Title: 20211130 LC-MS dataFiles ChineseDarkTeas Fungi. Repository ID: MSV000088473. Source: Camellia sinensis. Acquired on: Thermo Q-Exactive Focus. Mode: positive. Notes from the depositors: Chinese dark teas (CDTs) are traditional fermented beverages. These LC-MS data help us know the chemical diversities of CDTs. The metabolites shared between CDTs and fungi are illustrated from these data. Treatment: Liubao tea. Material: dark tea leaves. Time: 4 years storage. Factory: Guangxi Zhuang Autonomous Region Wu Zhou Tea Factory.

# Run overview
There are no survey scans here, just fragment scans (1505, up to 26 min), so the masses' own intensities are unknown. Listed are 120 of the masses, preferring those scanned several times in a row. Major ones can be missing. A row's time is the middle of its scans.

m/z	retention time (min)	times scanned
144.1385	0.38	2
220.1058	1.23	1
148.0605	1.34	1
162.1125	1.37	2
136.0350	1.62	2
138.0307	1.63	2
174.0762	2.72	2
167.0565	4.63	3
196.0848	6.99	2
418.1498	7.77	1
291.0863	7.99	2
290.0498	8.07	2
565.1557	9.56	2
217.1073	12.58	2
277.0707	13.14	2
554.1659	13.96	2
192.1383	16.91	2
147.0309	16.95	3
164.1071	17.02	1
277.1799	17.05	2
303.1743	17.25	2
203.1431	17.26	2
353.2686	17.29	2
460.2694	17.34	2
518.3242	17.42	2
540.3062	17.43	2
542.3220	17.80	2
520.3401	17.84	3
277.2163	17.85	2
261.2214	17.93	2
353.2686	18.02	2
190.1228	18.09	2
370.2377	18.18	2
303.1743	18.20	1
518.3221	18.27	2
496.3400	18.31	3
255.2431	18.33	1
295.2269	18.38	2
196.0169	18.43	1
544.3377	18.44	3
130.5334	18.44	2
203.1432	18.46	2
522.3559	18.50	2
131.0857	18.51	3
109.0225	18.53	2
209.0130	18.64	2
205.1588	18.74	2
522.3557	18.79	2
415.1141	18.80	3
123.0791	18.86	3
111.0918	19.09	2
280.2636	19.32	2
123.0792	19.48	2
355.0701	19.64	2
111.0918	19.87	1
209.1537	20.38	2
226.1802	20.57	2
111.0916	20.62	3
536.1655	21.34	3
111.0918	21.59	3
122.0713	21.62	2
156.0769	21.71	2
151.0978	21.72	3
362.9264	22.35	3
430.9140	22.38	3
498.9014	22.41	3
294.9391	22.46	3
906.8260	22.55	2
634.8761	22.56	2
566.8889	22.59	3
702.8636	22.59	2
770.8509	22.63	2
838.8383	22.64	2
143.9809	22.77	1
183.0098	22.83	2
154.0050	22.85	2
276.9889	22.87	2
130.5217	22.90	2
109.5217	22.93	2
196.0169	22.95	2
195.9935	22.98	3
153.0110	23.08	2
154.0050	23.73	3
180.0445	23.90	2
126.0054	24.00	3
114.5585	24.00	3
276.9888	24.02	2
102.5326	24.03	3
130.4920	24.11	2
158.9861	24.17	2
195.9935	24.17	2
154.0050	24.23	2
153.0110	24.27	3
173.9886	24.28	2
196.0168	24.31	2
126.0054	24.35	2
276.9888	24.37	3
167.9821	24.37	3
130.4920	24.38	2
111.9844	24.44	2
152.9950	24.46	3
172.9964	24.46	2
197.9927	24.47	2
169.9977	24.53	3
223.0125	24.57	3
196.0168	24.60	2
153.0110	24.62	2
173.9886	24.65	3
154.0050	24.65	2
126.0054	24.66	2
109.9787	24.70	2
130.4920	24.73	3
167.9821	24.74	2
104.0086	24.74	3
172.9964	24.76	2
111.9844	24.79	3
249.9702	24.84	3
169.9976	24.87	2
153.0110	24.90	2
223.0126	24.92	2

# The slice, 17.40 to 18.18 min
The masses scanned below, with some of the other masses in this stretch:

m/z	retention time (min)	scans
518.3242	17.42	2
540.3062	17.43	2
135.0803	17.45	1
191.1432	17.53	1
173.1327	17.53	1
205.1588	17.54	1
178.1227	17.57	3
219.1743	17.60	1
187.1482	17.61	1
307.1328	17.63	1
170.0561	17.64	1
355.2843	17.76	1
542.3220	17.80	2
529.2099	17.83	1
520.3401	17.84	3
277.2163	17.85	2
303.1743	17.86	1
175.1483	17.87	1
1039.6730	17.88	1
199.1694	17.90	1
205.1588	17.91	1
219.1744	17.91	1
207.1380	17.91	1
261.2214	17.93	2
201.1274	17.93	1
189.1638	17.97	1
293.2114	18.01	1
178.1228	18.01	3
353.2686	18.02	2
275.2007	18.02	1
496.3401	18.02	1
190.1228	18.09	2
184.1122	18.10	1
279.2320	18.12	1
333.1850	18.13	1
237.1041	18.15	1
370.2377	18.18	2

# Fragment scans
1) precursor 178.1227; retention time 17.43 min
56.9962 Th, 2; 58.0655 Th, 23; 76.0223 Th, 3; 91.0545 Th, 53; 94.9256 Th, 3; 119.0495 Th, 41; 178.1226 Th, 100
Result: Composition C11H16NO+; not identified further. Estimated probability 1.00.
Fragment ions:
  178.1226: C11H16NO+ (precursor)
  119.0495: C8H7O+
  91.0545: C7H7+
  58.0655: C3H8N+
Ranked candidates for C11H16NO [M]+:
  (3-formylphenyl)methyl-trimethylazanium, C[N+](C)(C)Cc1cccc(C=O)c1: 0.34
  (2-formylphenyl)methyl-trimethylazanium, C[N+](C)(C)Cc1ccccc1C=O: 0.27
  trimethyl(phenacyl)azanium, C[N+](C)(C)CC(=O)c1ccccc1: 0.16
  (4-formylphenyl)methyl-trimethylazanium, C[N+](C)(C)Cc1ccc(C=O)cc1: 0.04
  other: 0.19

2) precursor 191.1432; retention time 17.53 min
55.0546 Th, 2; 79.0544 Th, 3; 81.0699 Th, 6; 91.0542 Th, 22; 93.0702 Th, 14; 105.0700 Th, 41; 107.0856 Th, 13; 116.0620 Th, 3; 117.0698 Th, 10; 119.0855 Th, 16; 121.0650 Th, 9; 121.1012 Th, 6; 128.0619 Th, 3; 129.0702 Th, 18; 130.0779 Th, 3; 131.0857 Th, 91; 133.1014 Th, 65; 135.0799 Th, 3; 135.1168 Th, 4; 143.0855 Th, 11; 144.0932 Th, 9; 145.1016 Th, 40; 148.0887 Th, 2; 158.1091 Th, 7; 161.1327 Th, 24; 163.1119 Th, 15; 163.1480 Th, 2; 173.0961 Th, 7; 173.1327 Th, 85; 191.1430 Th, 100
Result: Composition C13H19O+; not identified further. Estimated probability 1.00.
Fragment ions:
  191.1430: C13H19O+ (precursor)
  173.1327: C13H17+
  163.1119: C11H15O+
  161.1327: C12H17+
  145.1016: C11H13+
  144.0932: C11H12+•
  143.0855: C11H11+
  133.1014: C10H13+
  131.0857: C10H11+
  129.0702: C10H9+
  121.1012: C9H13+
  121.0650: C8H9O+
  119.0855: C9H11+
  117.0698: C9H9+
  107.0856: C8H11+
  105.0700: C8H9+
  93.0702: C7H9+
  91.0542: C7H7+
  81.0699: C6H9+

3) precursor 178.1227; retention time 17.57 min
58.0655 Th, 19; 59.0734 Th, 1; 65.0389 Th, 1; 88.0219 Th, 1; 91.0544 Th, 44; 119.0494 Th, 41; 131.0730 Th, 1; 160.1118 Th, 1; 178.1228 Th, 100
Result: Composition C11H16NO+; not identified further. Estimated probability 1.00.
Fragment ions:
  178.1228: C11H16NO+ (precursor)
  119.0494: C8H7O+
  91.0544: C7H7+
  58.0655: C3H8N+
Ranked candidates for C11H16NO [M]+:
  (3-formylphenyl)methyl-trimethylazanium, C[N+](C)(C)Cc1cccc(C=O)c1: 0.34
  (2-formylphenyl)methyl-trimethylazanium, C[N+](C)(C)Cc1ccccc1C=O: 0.27
  trimethyl(phenacyl)azanium, C[N+](C)(C)CC(=O)c1ccccc1: 0.16
  (4-formylphenyl)methyl-trimethylazanium, C[N+](C)(C)Cc1ccc(C=O)cc1: 0.04
  other: 0.19

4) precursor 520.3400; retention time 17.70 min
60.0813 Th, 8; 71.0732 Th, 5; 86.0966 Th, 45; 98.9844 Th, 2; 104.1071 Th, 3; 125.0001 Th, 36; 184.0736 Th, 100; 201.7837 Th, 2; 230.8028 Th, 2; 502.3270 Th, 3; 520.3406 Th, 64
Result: lysophosphatidylcholine; LPC 18:2; C26H50NO7P; [M+H]+. The chain is known only by its carbons and double bonds.
Fragment ions:
  520.3406: C26H51NO7P+ (precursor)
  184.0736: C5H15NO4P+
  125.0001: C2H6O4P+
  86.0966: C5H12N+
  60.0813: C3H10N+

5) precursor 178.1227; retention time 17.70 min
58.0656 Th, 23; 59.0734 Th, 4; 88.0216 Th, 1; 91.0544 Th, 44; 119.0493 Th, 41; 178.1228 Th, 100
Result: Composition C11H16NO+; not identified further. Estimated probability 1.00. Class: Benzene and substituted derivatives.
Fragment ions:
  178.1228: C11H16NO+ (precursor)
  119.0493: C8H7O+
  91.0544: C7H7+
  58.0656: C3H8N+
Ranked candidates for C11H16NO [M]+:
  (3-formylphenyl)methyl-trimethylazanium, C[N+](C)(C)Cc1cccc(C=O)c1: 0.34
  (2-formylphenyl)methyl-trimethylazanium, C[N+](C)(C)Cc1ccccc1C=O: 0.27
  trimethyl(phenacyl)azanium, C[N+](C)(C)CC(=O)c1ccccc1: 0.16
  (4-formylphenyl)methyl-trimethylazanium, C[N+](C)(C)Cc1ccc(C=O)cc1: 0.04
  other: 0.19

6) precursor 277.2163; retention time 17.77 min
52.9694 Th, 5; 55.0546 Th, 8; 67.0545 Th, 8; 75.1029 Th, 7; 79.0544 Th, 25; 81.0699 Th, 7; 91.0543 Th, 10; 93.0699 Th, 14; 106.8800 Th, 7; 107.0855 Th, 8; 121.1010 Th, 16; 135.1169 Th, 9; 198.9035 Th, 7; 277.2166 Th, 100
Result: Composition C18H29O2+; not identified further. Estimated probability 1.00. Class: Fatty Acyls.
Fragment ions:
  277.2166: C18H29O2+ (precursor)
  135.1169: C10H15+
  121.1010: C9H13+
  107.0855: C8H11+
  93.0699: C7H9+
  91.0543: C7H7+
  81.0699: C6H9+
  79.0544: C6H7+
  67.0545: C5H7+
  55.0546: C4H7+

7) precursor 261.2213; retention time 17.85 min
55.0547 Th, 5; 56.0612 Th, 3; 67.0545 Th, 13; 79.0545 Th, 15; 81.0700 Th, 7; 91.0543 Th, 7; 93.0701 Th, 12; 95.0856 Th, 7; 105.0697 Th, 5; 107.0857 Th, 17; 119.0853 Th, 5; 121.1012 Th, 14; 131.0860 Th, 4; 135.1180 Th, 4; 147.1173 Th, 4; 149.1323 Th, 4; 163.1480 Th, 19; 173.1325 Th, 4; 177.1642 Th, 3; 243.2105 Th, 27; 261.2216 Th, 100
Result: Composition C18H29O+; not identified further. Estimated probability 1.00.
Fragment ions:
  261.2216: C18H29O+ (precursor)
  243.2105: C18H27+
  177.1642: C13H21+
  173.1325: C13H17+
  163.1480: C12H19+
  149.1323: C11H17+
  147.1173: C11H15+
  135.1180: C10H15+
  131.0860: C10H11+
  121.1012: C9H13+
  119.0853: C9H11+
  107.0857: C8H11+
  105.0697: C8H9+
  95.0856: C7H11+
  93.0701: C7H9+
  91.0543: C7H7+
  81.0700: C6H9+
  79.0545: C6H7+
  67.0545: C5H7+
  55.0547: C4H7+

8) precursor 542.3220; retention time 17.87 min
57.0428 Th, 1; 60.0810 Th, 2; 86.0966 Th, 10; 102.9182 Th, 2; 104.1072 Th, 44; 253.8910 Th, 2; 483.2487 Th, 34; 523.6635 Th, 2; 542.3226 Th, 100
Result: Appears at about the same time as scan 4, and the two masses fit one molecule, C26H50NO7P, as [M+H]+ there and [M+Na]+ here. So this ion is probably C26H50NNaO7P+.
Fragment ions:
  542.3226: C26H50NNaO7P+ (precursor)
  483.2487: C23H41NaO7P+
  104.1072: C5H14NO+
  86.0966: C5H12N+
  60.0810: C3H10N+

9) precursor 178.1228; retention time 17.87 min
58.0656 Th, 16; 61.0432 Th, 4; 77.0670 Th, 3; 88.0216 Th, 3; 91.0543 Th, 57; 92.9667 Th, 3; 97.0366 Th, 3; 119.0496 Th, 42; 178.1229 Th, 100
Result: Composition C11H16NO+; not identified further. Estimated probability 1.00.
Fragment ions:
  178.1229: C11H16NO+ (precursor)
  119.0496: C8H7O+
  91.0543: C7H7+
  58.0656: C3H8N+
Ranked candidates for C11H16NO [M]+:
  (3-formylphenyl)methyl-trimethylazanium, C[N+](C)(C)Cc1cccc(C=O)c1: 0.34
  (2-formylphenyl)methyl-trimethylazanium, C[N+](C)(C)Cc1ccccc1C=O: 0.27
  trimethyl(phenacyl)azanium, C[N+](C)(C)CC(=O)c1ccccc1: 0.16
  (4-formylphenyl)methyl-trimethylazanium, C[N+](C)(C)Cc1ccc(C=O)cc1: 0.04
  other: 0.19

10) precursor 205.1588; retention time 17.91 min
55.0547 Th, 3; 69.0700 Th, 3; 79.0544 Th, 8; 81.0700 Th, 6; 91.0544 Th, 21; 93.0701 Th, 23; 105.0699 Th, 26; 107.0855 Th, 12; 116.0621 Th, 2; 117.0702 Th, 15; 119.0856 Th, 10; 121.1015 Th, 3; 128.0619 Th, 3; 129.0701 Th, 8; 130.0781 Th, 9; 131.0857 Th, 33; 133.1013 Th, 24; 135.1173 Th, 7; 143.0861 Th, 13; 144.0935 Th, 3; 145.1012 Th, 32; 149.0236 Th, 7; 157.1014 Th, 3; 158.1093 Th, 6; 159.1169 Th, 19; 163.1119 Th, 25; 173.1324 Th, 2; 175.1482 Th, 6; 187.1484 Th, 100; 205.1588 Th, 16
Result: Composition C14H21O+; not identified further. Estimated probability 1.00.
Fragment ions:
  205.1588: C14H21O+ (precursor)
  187.1484: C14H19+
  175.1482: C13H19+
  163.1119: C11H15O+
  159.1169: C12H15+
  145.1012: C11H13+
  143.0861: C11H11+
  135.1173: C10H15+
  133.1013: C10H13+
  131.0857: C10H11+
  119.0856: C9H11+
  117.0702: C9H9+
  107.0855: C8H11+
  105.0699: C8H9+
  93.0701: C7H9+
  91.0544: C7H7+
  81.0700: C6H9+
  79.0544: C6H7+
Ranked candidates for C14H22O2 [M+H-H2O]+:
  1-[3-(2-hydroxy-2-methylpropyl)phenyl]-2-methylpropan-2-ol, CC(C)(O)Cc1cccc(CC(C)(C)O)c1: 0.06
  1-[4-(2-hydroxy-2-methylpropyl)phenyl]-2-methylpropan-2-ol, CC(C)(O)Cc1ccc(CC(C)(C)O)cc1: 0.04
  1-[4-(1-hydroxy-2-methylpropyl)phenyl]-2-methylpropan-1-ol, CC(C)C(O)c1ccc(C(O)C(C)C)cc1: 0.03
  other: 0.87

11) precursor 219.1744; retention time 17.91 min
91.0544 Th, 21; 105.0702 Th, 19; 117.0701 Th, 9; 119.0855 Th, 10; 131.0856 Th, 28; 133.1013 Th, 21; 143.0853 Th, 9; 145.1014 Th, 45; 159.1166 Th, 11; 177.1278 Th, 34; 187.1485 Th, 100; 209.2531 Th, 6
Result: Composition C15H23O+; not identified further. Estimated probability 1.00.
Fragment ions:
  187.1485: C14H19+
  177.1278: C12H17O+
  159.1166: C12H15+
  145.1014: C11H13+
  133.1013: C10H13+
  131.0856: C10H11+
  119.0855: C9H11+
  117.0701: C9H9+
  105.0702: C8H9+
  91.0544: C7H7+

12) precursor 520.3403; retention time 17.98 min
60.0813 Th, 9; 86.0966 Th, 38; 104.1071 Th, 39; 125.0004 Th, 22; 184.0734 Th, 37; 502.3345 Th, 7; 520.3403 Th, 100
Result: Lipid: LPC 18:2 (C26H50NO7P, [M+H]+). The chain is known only by its carbons and double bonds.
Fragment ions:
  520.3403: C26H51NO7P+ (precursor)
  184.0734: C5H15NO4P+
  125.0004: C2H6O4P+
  104.1071: C5H14NO+
  86.0966: C5H12N+
  60.0813: C3H10N+

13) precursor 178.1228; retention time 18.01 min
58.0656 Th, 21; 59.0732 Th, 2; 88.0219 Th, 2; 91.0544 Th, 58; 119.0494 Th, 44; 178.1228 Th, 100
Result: Composition C11H16NO+; not identified further. Estimated probability 1.00.
Fragment ions:
  178.1228: C11H16NO+ (precursor)
  119.0494: C8H7O+
  91.0544: C7H7+
  58.0656: C3H8N+
Ranked candidates for C11H16NO [M]+:
  (3-formylphenyl)methyl-trimethylazanium, C[N+](C)(C)Cc1cccc(C=O)c1: 0.34
  (2-formylphenyl)methyl-trimethylazanium, C[N+](C)(C)Cc1ccccc1C=O: 0.27
  trimethyl(phenacyl)azanium, C[N+](C)(C)CC(=O)c1ccccc1: 0.16
  (4-formylphenyl)methyl-trimethylazanium, C[N+](C)(C)Cc1ccc(C=O)cc1: 0.04
  other: 0.19

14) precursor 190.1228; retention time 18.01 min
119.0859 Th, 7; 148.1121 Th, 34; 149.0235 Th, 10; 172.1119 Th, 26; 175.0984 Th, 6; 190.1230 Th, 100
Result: Likely formula C12H15NO ([M+H]+, ion C12H16NO+). Estimated probability 0.92.
Fragment ions:
  190.1230: C12H16NO+ (precursor)
  172.1119: C12H14N+
  148.1121: C10H14N+
  119.0859: C9H11+
Ranked candidates:
  4-[4-(dimethylamino)phenyl]but-3-en-2-one, CC(=O)C=Cc1ccc(N(C)C)cc1 as [M+H]+: 0.08
  4-(4-methylanilino)pent-3-en-2-one, CC(=O)C=C(C)Nc1ccc(C)cc1 as [M+H]+: 0.03
  CCc1cccc(C(C)O)c1NC(C)=O as [M+H-H2O]+ (in silico): 0.03
  other: 0.86

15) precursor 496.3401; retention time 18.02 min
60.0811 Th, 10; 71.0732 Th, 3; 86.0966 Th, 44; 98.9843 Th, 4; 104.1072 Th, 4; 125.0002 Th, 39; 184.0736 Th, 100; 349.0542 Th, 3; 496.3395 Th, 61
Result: Fragments are those of a lysophosphatidylcholine. Mass fits LPC 16:0, C24H50NO7P, as [M+H]+. Branching and the place of the chain on the backbone are not determined.
Fragment ions:
  496.3395: C24H51NO7P+ (precursor)
  184.0736: C5H15NO4P+
  125.0002: C2H6O4P+
  104.1072: C5H14NO+
  86.0966: C5H12N+
  60.0811: C3H10N+

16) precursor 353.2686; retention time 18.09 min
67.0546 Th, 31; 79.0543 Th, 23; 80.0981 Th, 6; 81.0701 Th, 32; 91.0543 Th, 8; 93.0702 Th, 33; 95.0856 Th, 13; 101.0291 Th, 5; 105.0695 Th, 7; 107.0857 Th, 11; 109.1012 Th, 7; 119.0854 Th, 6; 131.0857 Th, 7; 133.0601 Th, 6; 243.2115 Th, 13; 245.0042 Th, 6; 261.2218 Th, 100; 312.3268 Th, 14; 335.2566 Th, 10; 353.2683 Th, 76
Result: Probably MG 18:3, C21H36O4, as [M+H]+. Estimated probability 0.84.
Fragment ions:
  353.2683: C21H37O4+ (precursor)
  261.2218: C18H29O+
  243.2115: C18H27+
  131.0857: C10H11+
  119.0854: C9H11+
  109.1012: C8H13+
  107.0857: C8H11+
  105.0695: C8H9+
  95.0856: C7H11+
  93.0702: C7H9+
  91.0543: C7H7+
  81.0701: C6H9+
  79.0543: C6H7+
  67.0546: C5H7+

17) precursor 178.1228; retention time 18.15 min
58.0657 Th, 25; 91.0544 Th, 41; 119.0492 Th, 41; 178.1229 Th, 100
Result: Composition C11H16NO+; not identified further. Estimated probability 1.00. Class: Benzene and substituted derivatives.
Fragment ions:
  178.1229: C11H16NO+ (precursor)
  119.0492: C8H7O+
  91.0544: C7H7+
  58.0657: C3H8N+
Ranked candidates for C11H16NO [M]+:
  (3-formylphenyl)methyl-trimethylazanium, C[N+](C)(C)Cc1cccc(C=O)c1: 0.34
  (2-formylphenyl)methyl-trimethylazanium, C[N+](C)(C)Cc1ccccc1C=O: 0.27
  trimethyl(phenacyl)azanium, C[N+](C)(C)CC(=O)c1ccccc1: 0.16
  (4-formylphenyl)methyl-trimethylazanium, C[N+](C)(C)Cc1ccc(C=O)cc1: 0.04
  other: 0.19

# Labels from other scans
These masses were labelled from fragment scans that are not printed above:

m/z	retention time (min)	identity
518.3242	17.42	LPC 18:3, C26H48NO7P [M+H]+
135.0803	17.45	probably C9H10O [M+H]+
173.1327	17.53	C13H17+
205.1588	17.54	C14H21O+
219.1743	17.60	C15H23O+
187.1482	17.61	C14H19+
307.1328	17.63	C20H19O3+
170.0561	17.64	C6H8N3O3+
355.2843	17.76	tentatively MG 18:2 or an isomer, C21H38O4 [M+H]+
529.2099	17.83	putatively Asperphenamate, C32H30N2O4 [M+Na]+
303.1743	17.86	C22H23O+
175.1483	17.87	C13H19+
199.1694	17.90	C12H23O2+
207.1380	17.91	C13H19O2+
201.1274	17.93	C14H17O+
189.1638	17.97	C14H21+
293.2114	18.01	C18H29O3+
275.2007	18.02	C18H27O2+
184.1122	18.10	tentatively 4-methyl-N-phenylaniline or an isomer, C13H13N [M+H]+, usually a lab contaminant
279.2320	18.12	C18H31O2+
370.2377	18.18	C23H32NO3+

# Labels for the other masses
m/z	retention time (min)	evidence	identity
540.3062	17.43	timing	probably [M+Na]+ of the molecule that gives 518.3242 (LPC 18:3)
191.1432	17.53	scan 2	C13H19O+
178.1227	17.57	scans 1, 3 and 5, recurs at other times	C11H16NO+ (perhaps background, or a peak's tail)
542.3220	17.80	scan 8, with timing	probably [M+Na]+ of the molecule that gives 520.3401 (LPC 18:2)
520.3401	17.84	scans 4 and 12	LPC 18:2, C26H50NO7P [M+H]+
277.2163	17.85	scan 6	C18H29O2+
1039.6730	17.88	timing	probably [2M+H]+ of the molecule that gives 520.3401 (LPC 18:2)
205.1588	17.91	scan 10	C14H21O+
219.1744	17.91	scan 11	C15H23O+
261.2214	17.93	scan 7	C18H29O+
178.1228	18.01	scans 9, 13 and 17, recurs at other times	C11H16NO+ (perhaps background, or a peak's tail)
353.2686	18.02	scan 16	likely MG 18:3, C21H36O4 [M+H]+
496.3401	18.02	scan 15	LPC 16:0, C24H50NO7P [M+H]+
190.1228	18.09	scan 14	probably C12H15NO [M+H]+
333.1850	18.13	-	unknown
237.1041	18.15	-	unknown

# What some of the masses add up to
- At 17.42 min, 2 masses probably come from one molecule, LPC 18:3 (C26H48NO7P): 518.3242 [M+H]+ and 540.3062 [M+Na]+.
- At 17.84 min, 3 masses probably come from one molecule, LPC 18:2 (C26H50NO7P): 520.3401 [M+H]+, 542.3220 [M+Na]+ and 1039.6730 [2M+H]+.